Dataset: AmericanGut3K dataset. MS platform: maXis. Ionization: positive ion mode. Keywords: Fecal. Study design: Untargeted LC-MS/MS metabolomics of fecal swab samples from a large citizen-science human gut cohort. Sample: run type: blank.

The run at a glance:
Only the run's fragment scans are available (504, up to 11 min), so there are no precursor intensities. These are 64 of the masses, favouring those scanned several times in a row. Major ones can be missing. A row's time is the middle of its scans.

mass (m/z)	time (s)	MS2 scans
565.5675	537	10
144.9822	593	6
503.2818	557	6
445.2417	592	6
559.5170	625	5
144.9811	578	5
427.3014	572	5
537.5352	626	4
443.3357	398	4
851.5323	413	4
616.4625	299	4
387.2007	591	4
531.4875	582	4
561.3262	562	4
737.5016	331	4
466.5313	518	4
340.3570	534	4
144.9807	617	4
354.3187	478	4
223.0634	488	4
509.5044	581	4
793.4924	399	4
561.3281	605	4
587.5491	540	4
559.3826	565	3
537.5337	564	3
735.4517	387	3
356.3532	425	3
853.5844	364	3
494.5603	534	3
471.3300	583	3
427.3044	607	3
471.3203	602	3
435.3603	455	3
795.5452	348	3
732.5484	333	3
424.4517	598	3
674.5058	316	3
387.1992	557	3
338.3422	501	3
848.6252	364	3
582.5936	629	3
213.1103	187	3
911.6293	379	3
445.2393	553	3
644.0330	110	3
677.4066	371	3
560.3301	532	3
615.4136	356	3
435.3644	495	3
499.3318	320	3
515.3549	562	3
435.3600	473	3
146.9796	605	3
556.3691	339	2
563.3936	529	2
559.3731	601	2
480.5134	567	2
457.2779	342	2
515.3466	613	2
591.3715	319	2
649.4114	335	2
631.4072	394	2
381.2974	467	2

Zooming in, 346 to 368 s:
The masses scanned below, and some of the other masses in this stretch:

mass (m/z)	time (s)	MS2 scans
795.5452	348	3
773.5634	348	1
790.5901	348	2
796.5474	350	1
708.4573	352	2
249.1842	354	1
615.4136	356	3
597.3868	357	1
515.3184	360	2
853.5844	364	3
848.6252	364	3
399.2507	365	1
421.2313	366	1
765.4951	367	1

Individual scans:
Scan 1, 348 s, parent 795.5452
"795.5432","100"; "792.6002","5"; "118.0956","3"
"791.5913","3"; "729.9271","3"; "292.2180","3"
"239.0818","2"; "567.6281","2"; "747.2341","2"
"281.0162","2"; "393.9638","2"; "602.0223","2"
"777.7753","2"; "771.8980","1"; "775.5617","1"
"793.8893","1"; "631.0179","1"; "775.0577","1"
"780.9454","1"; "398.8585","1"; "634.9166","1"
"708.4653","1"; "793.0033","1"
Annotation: Ion formula probably C39H80NaO14+. Another ion of the same compound would help confirm this.

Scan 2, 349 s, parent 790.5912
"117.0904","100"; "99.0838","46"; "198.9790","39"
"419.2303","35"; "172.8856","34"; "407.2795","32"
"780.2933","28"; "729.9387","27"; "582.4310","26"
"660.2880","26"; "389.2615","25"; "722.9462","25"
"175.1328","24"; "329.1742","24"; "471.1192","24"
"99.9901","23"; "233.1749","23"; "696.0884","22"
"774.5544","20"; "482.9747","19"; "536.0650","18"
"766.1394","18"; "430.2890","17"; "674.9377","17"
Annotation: Ion formula probably C39H84NO14+. This scan alone may not settle the call.

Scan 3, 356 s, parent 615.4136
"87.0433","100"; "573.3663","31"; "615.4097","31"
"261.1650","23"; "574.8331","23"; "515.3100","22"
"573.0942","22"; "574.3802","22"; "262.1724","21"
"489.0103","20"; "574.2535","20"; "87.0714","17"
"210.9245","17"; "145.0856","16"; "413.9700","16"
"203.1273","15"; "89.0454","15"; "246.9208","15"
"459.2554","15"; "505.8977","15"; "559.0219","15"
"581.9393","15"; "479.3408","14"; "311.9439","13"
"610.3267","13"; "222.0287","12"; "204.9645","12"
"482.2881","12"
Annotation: Ion formula probably C33H59O10+. This scan alone may not settle the call.

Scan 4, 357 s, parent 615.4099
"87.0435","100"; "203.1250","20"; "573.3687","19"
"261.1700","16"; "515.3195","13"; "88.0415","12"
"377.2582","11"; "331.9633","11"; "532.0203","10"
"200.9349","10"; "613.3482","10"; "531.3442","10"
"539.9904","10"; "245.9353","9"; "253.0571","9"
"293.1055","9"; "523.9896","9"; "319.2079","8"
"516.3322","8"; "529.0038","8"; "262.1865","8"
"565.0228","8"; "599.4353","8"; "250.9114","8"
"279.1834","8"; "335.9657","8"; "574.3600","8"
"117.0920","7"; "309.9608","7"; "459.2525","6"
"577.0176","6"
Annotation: Ion formula probably C33H59O10+. (p = 0.69).
Peak formulas, by exact mass: 87.0435 C4H7O2+; 261.1700 C13H25O5+; 515.3195 C27H47O9+

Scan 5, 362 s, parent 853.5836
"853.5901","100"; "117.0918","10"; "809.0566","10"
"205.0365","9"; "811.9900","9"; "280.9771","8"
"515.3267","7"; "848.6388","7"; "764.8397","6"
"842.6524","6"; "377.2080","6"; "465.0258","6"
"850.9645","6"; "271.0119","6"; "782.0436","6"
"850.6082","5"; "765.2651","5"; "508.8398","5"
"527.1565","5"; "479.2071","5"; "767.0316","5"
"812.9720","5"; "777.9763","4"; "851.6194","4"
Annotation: Ion formula probably C42H86NaO15+. Another ion of the same compound would help confirm this.

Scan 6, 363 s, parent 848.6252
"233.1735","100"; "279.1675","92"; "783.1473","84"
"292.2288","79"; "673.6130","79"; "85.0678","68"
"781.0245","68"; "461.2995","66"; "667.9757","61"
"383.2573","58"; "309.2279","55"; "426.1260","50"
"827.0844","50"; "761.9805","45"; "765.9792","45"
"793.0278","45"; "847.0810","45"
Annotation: Ion formula probably C42H90NO15+. This scan alone may not settle the call.

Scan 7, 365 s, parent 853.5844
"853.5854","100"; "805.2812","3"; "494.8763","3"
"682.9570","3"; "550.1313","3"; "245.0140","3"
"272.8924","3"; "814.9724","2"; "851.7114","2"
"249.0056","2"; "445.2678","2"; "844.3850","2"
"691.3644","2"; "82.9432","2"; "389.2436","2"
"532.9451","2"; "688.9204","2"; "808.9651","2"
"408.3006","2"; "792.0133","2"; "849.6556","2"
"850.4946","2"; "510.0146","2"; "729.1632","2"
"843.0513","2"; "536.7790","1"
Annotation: Ion formula probably C42H86NaO15+. Another ion of the same compound would help confirm this.

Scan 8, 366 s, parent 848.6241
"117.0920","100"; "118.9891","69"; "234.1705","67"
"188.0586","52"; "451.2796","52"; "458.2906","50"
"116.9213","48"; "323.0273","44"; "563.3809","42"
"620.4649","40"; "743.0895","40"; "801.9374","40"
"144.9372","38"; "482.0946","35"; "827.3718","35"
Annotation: Ion formula probably C42H90NO15+. This scan alone may not settle the call.

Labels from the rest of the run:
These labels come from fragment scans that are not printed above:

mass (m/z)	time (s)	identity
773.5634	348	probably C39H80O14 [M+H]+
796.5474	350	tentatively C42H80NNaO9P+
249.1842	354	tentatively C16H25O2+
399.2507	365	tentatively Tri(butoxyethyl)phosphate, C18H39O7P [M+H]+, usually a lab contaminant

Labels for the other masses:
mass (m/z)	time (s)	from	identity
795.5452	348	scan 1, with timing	probably [M+Na]+ of the molecule that gives 773.5634 (C39H80O14)
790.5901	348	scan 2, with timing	probably [M+NH4]+ of the molecule that gives 773.5634 (C39H80O14)
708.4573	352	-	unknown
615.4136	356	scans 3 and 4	tentatively C33H59O10+
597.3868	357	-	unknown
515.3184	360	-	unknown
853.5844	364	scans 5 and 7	tentatively C42H86NaO15+
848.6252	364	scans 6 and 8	tentatively C42H90NO15+
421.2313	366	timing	probably [M+Na]+ of the molecule that gives 399.2507 (tentatively Tri(butoxyethyl)phosphate), usually a lab contaminant
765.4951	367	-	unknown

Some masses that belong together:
- At 348 s, 3 masses probably come from one molecule, C39H80O14: 773.5634 [M+H]+, 795.5452 [M+Na]+ and 790.5901 [M+NH4]+.
- At 365 s, 2 masses probably come from one molecule, tentatively Tri(butoxyethyl)phosphate (C18H39O7P), usually a lab contaminant: 399.2507 [M+H]+ and 421.2313 [M+Na]+.